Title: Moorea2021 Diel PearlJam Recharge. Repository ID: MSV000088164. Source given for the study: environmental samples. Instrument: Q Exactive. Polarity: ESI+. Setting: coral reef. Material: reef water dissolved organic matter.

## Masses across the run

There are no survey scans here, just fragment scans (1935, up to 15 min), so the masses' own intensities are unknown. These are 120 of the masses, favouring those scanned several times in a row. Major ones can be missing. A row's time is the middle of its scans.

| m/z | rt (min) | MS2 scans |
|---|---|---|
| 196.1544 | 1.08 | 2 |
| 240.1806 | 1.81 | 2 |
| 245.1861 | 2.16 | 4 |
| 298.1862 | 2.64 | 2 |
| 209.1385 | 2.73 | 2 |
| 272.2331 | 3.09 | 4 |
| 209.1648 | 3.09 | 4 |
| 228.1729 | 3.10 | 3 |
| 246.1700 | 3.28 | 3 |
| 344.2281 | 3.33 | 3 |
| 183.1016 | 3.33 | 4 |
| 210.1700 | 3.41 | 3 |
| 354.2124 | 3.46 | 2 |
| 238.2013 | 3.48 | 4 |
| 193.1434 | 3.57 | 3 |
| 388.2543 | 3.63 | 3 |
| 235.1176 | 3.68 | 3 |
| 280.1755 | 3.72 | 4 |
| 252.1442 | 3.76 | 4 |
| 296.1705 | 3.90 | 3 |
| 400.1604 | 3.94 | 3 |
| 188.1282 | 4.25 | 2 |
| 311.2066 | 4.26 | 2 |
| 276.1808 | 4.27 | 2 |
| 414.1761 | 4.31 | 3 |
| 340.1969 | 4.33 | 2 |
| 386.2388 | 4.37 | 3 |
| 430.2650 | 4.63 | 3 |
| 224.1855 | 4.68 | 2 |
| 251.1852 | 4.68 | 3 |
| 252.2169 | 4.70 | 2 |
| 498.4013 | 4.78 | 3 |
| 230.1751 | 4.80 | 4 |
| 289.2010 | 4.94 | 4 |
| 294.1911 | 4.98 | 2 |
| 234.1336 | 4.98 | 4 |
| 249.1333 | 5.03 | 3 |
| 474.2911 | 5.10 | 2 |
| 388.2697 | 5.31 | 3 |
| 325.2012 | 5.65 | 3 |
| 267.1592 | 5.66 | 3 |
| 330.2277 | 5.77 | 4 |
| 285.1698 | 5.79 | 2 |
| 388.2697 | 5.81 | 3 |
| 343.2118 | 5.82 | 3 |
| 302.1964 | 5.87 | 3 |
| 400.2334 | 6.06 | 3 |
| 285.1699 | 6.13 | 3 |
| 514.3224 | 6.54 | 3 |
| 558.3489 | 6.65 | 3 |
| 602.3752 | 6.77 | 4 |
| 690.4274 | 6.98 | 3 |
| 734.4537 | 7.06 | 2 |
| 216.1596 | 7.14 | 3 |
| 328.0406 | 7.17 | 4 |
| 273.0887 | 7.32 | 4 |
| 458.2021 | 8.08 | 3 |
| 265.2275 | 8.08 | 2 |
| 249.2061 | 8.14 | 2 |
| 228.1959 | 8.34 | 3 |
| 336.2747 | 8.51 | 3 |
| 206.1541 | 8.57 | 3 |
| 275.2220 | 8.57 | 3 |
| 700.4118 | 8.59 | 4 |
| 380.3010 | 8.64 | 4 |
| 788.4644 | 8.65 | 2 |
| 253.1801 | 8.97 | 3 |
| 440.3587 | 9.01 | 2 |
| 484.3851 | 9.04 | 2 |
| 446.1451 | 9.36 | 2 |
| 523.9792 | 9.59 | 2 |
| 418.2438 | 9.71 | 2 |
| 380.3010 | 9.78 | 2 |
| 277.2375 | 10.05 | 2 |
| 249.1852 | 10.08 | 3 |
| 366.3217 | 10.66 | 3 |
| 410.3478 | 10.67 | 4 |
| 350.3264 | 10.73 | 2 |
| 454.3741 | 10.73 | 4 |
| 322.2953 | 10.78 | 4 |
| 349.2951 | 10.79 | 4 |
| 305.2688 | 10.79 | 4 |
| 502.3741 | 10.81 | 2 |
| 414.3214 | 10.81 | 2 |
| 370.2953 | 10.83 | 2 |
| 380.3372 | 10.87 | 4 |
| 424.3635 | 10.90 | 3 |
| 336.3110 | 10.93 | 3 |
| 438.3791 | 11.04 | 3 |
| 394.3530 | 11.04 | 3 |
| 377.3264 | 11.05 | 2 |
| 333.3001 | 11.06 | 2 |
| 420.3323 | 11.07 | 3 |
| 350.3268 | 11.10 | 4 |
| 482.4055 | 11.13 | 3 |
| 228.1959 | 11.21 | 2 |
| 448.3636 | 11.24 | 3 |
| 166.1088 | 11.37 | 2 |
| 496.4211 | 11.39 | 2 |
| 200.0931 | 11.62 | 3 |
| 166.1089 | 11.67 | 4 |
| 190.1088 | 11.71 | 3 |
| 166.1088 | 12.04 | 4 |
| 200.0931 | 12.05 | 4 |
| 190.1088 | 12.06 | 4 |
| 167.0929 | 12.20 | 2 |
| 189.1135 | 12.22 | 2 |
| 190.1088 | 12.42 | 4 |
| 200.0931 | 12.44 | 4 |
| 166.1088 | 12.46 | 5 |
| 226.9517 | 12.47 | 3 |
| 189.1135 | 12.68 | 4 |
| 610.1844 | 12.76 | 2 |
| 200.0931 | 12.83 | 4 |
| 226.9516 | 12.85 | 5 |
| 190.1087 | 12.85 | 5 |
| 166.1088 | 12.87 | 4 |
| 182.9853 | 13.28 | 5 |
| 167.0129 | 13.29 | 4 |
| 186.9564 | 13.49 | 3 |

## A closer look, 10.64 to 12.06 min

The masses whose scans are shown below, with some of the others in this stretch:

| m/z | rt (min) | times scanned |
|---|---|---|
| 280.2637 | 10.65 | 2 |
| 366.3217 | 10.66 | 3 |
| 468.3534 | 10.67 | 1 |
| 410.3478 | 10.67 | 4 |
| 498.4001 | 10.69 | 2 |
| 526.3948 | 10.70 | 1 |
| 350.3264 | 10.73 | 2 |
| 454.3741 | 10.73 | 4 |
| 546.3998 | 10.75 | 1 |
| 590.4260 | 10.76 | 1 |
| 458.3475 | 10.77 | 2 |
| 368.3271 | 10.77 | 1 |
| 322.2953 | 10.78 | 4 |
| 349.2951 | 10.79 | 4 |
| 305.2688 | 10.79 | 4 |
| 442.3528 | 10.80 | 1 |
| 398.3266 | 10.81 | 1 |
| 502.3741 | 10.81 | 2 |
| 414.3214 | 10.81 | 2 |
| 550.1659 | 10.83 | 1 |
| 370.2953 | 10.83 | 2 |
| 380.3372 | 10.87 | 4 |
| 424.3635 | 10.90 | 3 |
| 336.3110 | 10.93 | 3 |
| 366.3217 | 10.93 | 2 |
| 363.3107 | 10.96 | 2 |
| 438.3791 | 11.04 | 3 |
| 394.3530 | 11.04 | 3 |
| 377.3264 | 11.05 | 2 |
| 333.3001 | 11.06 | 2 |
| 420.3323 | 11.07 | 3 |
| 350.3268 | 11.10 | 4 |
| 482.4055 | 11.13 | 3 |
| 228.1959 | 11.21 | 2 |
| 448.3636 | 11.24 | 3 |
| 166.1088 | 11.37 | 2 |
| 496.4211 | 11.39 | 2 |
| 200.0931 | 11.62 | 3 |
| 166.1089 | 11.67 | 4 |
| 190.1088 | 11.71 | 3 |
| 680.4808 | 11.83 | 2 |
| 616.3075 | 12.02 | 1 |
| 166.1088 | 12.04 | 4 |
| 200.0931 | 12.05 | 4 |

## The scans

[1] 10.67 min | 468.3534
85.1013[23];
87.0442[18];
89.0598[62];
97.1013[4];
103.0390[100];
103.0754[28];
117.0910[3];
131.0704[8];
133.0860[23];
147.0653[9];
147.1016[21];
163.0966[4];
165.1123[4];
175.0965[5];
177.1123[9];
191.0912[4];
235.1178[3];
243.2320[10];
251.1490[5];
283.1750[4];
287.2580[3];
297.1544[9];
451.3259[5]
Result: Tentatively CCCCCCCCCCCOCCOCCOCCOCCOCCOCC(=O)O or a related isomer (C23H46O8, [M+NH4]+).
Annotated peaks: m/z 85.1013 C6H13+; m/z 87.0442 C4H7O2+; m/z 89.0598 C4H9O2+; m/z 103.0390 C4H7O3+; m/z 103.0754 C5H11O2+; m/z 131.0704 C6H11O3+; m/z 133.0860 C6H13O3+; m/z 147.0653 C6H11O4+; m/z 147.1016 C7H15O3+; m/z 163.0966 C7H15O4+; m/z 165.1123 C7H17O4+; m/z 175.0965 C8H15O4+; m/z 177.1123 C8H17O4+; m/z 243.2320 C15H31O2+; m/z 251.1490 C11H23O6+; m/z 283.1750 C12H27O7+; m/z 297.1544 C12H25O8+; m/z 451.3259 C23H47O8+ (NH3 lost)

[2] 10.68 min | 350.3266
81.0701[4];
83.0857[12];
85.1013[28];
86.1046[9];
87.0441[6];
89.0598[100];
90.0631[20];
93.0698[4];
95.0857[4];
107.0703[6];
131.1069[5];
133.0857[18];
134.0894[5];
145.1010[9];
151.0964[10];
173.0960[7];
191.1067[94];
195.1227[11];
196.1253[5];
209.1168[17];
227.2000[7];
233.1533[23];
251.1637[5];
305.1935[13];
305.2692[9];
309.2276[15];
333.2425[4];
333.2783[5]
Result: Composition C19H44NO4+; not identified further. This scan alone may not settle the call.

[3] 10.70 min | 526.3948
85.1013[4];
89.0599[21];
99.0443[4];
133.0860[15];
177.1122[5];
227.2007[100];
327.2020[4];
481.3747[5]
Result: Tentatively CCCCCCCCCCCC(=O)OCCOCCOCCOCCOCCOCCOCCO or a related isomer (C26H52O9, [M+NH4]+).
Annotated peaks: m/z 89.0599 C4H9O2+; m/z 133.0860 C6H13O3+; m/z 177.1122 C8H17O4+; m/z 227.2007 C14H27O2+; m/z 481.3747 C25H53O8+ (CH3NO lost)

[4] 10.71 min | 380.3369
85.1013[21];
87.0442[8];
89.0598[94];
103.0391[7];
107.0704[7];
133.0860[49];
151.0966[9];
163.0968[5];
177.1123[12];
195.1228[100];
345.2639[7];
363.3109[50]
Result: [M+NH4]+ of C20H42O5; probably 3,6,9,12-Tetraoxatetracosan-1-ol, CCCCCCCCCCCCOCCOCCOCCOCCO or a near isomer.
Annotated peaks: m/z 85.1013 C6H13+; m/z 87.0442 C4H7O2+; m/z 103.0391 C4H7O3+; m/z 107.0704 C4H11O3+; m/z 151.0966 C6H15O4+; m/z 163.0968 C7H15O4+; m/z 195.1228 C8H19O5+; m/z 363.3109 C20H43O5+ (NH3 lost)

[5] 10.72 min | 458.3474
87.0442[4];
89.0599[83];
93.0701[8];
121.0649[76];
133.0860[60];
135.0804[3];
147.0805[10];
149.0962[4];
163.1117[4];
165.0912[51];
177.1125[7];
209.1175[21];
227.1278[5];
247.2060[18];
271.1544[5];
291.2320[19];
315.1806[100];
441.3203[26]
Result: C25H48NO6+; most likely C25H44O6 as [M+NH4]+. No structure assigned. Likely class: Benzene and substituted derivatives.
Possible structures for C25H44O6 [M+NH4]+ (probability): CCCCCCC(C)(C)c1ccc(OCCOCCOCCOCCOCCO)cc1: 0.28; CCCCCCCCCc1ccc(OCCOCCOCCOCCOCCO)cc1: 0.14; something else: 0.58
Annotated peaks: m/z 93.0701 C7H9+; m/z 121.0649 C8H9O+; m/z 147.0805 C10H11O+; m/z 149.0962 C10H13O+; m/z 163.1117 C11H15O+; m/z 165.0912 C10H13O2+; m/z 209.1175 C12H17O3+; m/z 227.1278 C12H19O4+; m/z 247.2060 C17H27O+; m/z 271.1544 C14H23O5+; m/z 315.1806 C16H27O6+; m/z 441.3203 C25H45O6+ (NH3 lost)

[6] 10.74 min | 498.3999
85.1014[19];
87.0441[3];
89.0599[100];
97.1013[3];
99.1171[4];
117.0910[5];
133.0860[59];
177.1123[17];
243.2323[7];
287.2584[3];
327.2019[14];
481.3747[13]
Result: Tentatively CCCCCCCCCCCOCCOCCOCCOCCOCCOCCOCCO or a related isomer (C25H52O8, [M+NH4]+).
Annotated peaks: m/z 85.1014 C6H13+; m/z 89.0599 C4H9O2+; m/z 117.0910 C6H13O2+; m/z 133.0860 C6H13O3+; m/z 177.1123 C8H17O4+; m/z 243.2323 C15H31O2+; m/z 327.2019 C14H31O8+; m/z 481.3747 C25H53O8+ (NH3 lost)

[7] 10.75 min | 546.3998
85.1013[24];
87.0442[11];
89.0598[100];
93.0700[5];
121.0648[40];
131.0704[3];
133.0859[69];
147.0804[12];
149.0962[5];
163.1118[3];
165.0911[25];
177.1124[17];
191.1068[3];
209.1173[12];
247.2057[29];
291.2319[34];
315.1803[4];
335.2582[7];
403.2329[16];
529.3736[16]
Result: Tentatively CCCCCCCCCc1ccc(OCCOCCOCCOCCOCCOCCOCCO)cc1 or a related isomer (C29H52O8, [M+NH4]+).
Possible structures for C29H52O8 [M+NH4]+ (probability): CCCCCCCCCc1ccc(OCCOCCOCCOCCOCCOCCOCCO)cc1: 0.22; CCCCCCC(C)(C)c1ccc(OCCOCCOCCOCCOCCOCCOCCO)cc1: 0.18; something else: 0.60
Annotated peaks: m/z 85.1013 C6H13+; m/z 87.0442 C4H7O2+; m/z 93.0700 C7H9+; m/z 121.0648 C8H9O+; m/z 147.0804 C10H11O+; m/z 149.0962 C10H13O+; m/z 165.0911 C10H13O2+; m/z 209.1173 C12H17O3+; m/z 247.2057 C17H27O+; m/z 291.2319 C19H31O2+; m/z 403.2329 C20H35O8+; m/z 529.3736 C29H53O8+ (NH3 lost)

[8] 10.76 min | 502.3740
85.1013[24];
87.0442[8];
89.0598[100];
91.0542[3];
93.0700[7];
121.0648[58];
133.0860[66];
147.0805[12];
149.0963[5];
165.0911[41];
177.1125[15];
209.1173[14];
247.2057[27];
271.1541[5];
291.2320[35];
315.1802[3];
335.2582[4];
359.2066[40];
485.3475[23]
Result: C27H52NO7+; most likely C27H48O7 as [M+NH4]+. No structure assigned.
Possible structures for C27H48O7 [M+NH4]+ (probability): CCCCCCC(C)(C)c1ccc(OCCOCCOCCOCCOCCOCCO)cc1: 0.21; CCCCCCCCCc1ccc(OCCOCCOCCOCCOCCOCCO)cc1: 0.14; something else: 0.65
Annotated peaks: m/z 85.1013 C6H13+; m/z 87.0442 C4H7O2+; m/z 93.0700 C7H9+; m/z 121.0648 C8H9O+; m/z 147.0805 C10H11O+; m/z 149.0963 C10H13O+; m/z 165.0911 C10H13O2+; m/z 209.1173 C12H17O3+; m/z 247.2057 C17H27O+; m/z 271.1541 C14H23O5+; m/z 359.2066 C18H31O7+; m/z 485.3475 C27H49O7+ (NH3 lost)

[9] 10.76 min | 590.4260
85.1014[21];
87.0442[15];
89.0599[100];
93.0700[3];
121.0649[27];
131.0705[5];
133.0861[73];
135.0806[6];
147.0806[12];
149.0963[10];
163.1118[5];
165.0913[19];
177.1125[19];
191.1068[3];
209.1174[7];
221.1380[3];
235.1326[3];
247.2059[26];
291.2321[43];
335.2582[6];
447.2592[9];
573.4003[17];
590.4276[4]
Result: Tentatively CCCCCCCCCc1ccc(OCCOCCOCCOCCOCCOCCOCCOCCO)cc1 or a related isomer (C31H56O9, [M+NH4]+).
Possible structures for C31H56O9 [M+NH4]+ (probability): CCCCCCCCCc1ccc(OCCOCCOCCOCCOCCOCCOCCOCCO)cc1: 0.30; CCCCCCC(C)(C)c1ccc(OCCOCCOCCOCCOCCOCCOCCOCCO)cc1: 0.20; something else: 0.50
Annotated peaks: m/z 85.1014 C6H13+; m/z 87.0442 C4H7O2+; m/z 121.0649 C8H9O+; m/z 131.0705 C6H11O3+; m/z 135.0806 C9H11O+; m/z 147.0806 C10H11O+; m/z 149.0963 C10H13O+; m/z 163.1118 C11H15O+; m/z 165.0913 C10H13O2+; m/z 209.1174 C12H17O3+; m/z 247.2059 C17H27O+; m/z 291.2321 C19H31O2+; m/z 447.2592 C22H39O9+; m/z 573.4003 C31H57O9+ (NH3 lost); m/z 590.4276 C31H60NO9+ precursor

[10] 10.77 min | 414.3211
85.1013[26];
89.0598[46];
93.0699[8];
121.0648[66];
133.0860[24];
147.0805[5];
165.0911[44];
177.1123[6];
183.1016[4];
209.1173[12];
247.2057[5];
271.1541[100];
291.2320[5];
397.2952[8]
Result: C23H44NO5+; most likely C23H40O5 as [M+NH4]+. No structure assigned.
Annotated peaks: m/z 85.1013 C6H13+; m/z 93.0699 C7H9+; m/z 121.0648 C8H9O+; m/z 147.0805 C10H11O+; m/z 165.0911 C10H13O2+; m/z 183.1016 C10H15O3+; m/z 209.1173 C12H17O3+; m/z 271.1541 C14H23O5+; m/z 397.2952 C23H41O5+ (NH3 lost)

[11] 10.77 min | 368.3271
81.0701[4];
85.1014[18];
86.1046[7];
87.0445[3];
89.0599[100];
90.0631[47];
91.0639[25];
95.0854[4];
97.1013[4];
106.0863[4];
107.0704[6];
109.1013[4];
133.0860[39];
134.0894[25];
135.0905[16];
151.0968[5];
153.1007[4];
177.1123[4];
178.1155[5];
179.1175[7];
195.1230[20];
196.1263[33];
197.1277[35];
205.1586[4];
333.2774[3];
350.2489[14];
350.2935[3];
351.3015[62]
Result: Ion formula probably C21H42N3O2+.

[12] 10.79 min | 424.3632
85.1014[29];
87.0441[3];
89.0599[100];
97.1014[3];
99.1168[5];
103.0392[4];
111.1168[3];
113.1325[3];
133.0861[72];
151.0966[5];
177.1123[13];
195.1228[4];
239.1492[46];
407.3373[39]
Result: [M+NH4]+ of C22H46O6; probably Laureth-5, CCCCCCCCCCCCOCCOCCOCCOCCOCCO or a near isomer.
Annotated peaks: m/z 85.1014 C6H13+; m/z 99.1168 C7H15+; m/z 103.0392 C4H7O3+; m/z 151.0966 C6H15O4+; m/z 195.1228 C8H19O5+; m/z 239.1492 C10H23O6+; m/z 407.3373 C22H47O6+ (NH3 lost)

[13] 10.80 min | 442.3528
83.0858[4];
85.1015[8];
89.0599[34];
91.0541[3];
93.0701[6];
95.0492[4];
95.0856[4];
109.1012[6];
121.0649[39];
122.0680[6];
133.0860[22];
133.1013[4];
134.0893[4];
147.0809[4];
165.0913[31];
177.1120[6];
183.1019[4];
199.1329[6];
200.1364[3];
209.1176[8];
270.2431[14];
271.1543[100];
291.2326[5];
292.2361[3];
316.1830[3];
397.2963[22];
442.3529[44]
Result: C25H48NO5+; most likely C25H44O5 as [M+NH4]+. No structure assigned.
Annotated peaks: m/z 83.0858 C6H11+; m/z 85.1015 C6H13+; m/z 93.0701 C7H9+; m/z 95.0492 C6H7O+; m/z 95.0856 C7H11+; m/z 109.1012 C8H13+; m/z 121.0649 C8H9O+; m/z 165.0913 C10H13O2+; m/z 199.1329 C11H19O3+; m/z 209.1176 C12H17O3+; m/z 270.2431 C16H32NO2+; m/z 271.1543 C14H23O5+; m/z 397.2963 C23H41O5+ (C2H7N lost); m/z 442.3529 C25H48NO5+ precursor

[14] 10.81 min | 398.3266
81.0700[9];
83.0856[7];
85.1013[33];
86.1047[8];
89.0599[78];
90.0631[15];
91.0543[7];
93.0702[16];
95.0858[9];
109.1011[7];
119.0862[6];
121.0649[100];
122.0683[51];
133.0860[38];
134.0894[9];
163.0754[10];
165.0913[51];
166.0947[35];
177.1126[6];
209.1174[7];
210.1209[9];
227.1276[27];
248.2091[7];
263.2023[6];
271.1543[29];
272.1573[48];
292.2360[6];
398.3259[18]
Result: Ion formula probably C23H44NO4+. This scan alone may not settle the call.
Annotated peaks: m/z 81.0700 C6H9+; m/z 83.0856 C6H11+; m/z 85.1013 C6H13+; m/z 91.0543 C7H7+; m/z 93.0702 C7H9+; m/z 95.0858 C7H11+; m/z 109.1011 C8H13+; m/z 119.0862 C9H11+; m/z 121.0649 C8H9O+; m/z 163.0754 C10H11O2+; m/z 165.0913 C10H13O2+; m/z 209.1174 C12H17O3+; m/z 227.1276 C12H19O4+; m/z 398.3259 C23H44NO4+ precursor

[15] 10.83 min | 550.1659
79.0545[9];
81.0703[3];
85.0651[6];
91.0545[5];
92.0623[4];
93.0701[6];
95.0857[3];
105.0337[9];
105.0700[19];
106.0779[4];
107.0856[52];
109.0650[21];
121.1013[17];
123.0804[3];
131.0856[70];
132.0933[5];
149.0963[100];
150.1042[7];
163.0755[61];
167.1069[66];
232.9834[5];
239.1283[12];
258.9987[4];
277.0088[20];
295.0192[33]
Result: Small ions: 149.0963 C10H13O+, 131.0856 C10H11+, 121.1013 C9H13+, 109.0650 C7H9O+, 107.0856 C8H11+, 105.0700 C8H9+, 93.0701 C7H9+, 91.0545 C7H7+, 85.0651 C5H9O+, 79.0545 C6H7+. No formula scored well. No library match.

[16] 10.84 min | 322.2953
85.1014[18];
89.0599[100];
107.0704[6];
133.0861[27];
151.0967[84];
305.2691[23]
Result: Tentatively 2-[2-(2-undecoxyethoxy)ethoxy]ethanol, CCCCCCCCCCCOCCOCCOCCO or a related isomer (C17H36O4, [M+NH4]+).
Annotated peaks: m/z 85.1014 C6H13+; m/z 107.0704 C4H11O3+; m/z 151.0967 C6H15O4+; m/z 305.2691 C17H37O4+ (NH3 lost)

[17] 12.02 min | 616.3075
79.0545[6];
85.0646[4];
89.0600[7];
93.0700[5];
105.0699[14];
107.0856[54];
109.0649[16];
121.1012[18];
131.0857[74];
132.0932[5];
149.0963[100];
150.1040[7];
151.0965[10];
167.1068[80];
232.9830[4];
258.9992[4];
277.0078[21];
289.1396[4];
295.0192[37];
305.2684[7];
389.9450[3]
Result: Small ions: 149.0963 C10H13O+, 131.0857 C10H11+, 121.1012 C9H13+, 109.0649 C7H9O+, 107.0856 C8H11+, 105.0699 C8H9+, 89.0600 C4H9O2+, 79.0545 C6H7+. No formula scored well. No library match.

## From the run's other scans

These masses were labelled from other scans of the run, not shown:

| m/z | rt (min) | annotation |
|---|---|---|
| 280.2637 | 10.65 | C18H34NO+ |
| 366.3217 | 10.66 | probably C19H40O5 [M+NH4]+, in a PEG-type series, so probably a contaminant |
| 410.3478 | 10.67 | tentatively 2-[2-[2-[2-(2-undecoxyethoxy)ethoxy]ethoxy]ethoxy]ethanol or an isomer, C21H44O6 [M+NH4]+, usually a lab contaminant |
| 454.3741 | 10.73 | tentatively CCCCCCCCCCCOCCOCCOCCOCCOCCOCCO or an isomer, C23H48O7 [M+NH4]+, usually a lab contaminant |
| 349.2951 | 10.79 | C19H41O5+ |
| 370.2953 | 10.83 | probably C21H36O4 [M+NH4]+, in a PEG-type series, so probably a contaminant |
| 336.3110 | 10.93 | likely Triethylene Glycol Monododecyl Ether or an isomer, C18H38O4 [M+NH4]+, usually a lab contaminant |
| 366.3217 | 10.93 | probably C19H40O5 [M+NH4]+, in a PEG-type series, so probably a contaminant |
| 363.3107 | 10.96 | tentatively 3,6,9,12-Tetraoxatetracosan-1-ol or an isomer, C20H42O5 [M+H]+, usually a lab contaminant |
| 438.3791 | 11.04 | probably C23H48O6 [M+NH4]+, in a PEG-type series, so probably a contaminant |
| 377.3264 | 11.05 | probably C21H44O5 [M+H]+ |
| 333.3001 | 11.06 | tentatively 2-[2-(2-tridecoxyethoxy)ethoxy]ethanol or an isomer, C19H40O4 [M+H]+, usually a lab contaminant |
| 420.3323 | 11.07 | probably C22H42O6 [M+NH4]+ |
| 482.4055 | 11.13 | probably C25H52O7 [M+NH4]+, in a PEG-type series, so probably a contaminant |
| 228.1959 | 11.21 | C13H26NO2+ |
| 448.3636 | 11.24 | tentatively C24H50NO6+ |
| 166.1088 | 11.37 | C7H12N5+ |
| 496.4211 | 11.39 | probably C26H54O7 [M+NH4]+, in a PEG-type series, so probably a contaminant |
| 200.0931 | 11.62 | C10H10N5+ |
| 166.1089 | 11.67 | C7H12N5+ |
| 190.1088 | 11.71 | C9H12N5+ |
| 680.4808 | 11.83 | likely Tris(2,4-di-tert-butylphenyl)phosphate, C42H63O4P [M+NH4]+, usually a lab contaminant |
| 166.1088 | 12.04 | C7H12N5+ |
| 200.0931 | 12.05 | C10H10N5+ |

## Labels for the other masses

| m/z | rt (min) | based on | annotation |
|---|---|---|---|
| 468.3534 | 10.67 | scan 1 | tentatively CCCCCCCCCCCOCCOCCOCCOCCOCCOCC(=O)O or an isomer, C23H46O8 [M+NH4]+, usually a lab contaminant |
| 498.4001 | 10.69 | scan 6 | tentatively CCCCCCCCCCCOCCOCCOCCOCCOCCOCCOCCO or an isomer, C25H52O8 [M+NH4]+, usually a lab contaminant |
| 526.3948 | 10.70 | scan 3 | tentatively CCCCCCCCCCCC(=O)OCCOCCOCCOCCOCCOCCOCCO or an isomer, C26H52O9 [M+NH4]+, usually a lab contaminant |
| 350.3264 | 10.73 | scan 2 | probably C19H44NO4+, in a PEG-type series, so probably a contaminant |
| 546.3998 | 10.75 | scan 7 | tentatively CCCCCCCCCc1ccc(OCCOCCOCCOCCOCCOCCOCCO)cc1 or an isomer, C29H52O8 [M+NH4]+, usually a lab contaminant |
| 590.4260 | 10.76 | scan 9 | tentatively CCCCCCCCCc1ccc(OCCOCCOCCOCCOCCOCCOCCOCCO)cc1 or an isomer, C31H56O9 [M+NH4]+, usually a lab contaminant |
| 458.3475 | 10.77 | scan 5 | probably C25H44O6 [M+NH4]+, in a PEG-type series, so probably a contaminant |
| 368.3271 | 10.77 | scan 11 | tentatively C21H42N3O2+ |
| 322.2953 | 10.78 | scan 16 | tentatively 2-[2-(2-undecoxyethoxy)ethoxy]ethanol or an isomer, C17H36O4 [M+NH4]+, usually a lab contaminant |
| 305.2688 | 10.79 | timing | probably [M+H]+ of the molecule that gives 322.2953 (tentatively 2-[2-(2-undecoxyethoxy)ethoxy]ethanol or an isomer), usually a lab contaminant |
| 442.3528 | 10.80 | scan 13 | probably C25H44O5 [M+NH4]+ |
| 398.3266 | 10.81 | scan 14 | tentatively C23H44NO4+ |
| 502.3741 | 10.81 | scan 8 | probably C27H48O7 [M+NH4]+, in a PEG-type series, so probably a contaminant |
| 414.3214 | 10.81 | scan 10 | probably C23H40O5 [M+NH4]+, in a PEG-type series, so probably a contaminant |
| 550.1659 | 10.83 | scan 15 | unknown |
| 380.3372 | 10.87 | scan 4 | likely 3,6,9,12-Tetraoxatetracosan-1-ol or an isomer, C20H42O5 [M+NH4]+, usually a lab contaminant |
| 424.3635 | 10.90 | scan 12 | likely Laureth-5 or an isomer, C22H46O6 [M+NH4]+, usually a lab contaminant |
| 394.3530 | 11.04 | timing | probably [M+NH4]+ of the molecule that gives 377.3264 (C21H44O5) |
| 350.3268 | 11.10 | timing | probably [M+NH4]+ of the molecule that gives 333.3001 (tentatively 2-[2-(2-tridecoxyethoxy)ethoxy]ethanol or an isomer), usually a lab contaminant |
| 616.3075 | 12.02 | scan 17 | unknown |

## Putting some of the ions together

- At 10.78 min, 2 masses probably come from one molecule, tentatively 2-[2-(2-undecoxyethoxy)ethoxy]ethanol or an isomer (C17H36O4), usually a lab contaminant: 322.2953 [M+NH4]+ and 305.2688 [M+H]+.
- At 11.05 min, 2 masses probably come from one molecule, C21H44O5: 377.3264 [M+H]+ and 394.3530 [M+NH4]+.
- At 11.06 min, 2 masses probably come from one molecule, tentatively 2-[2-(2-tridecoxyethoxy)ethoxy]ethanol or an isomer (C19H40O4), usually a lab contaminant: 333.3001 [M+H]+ and 350.3268 [M+NH4]+.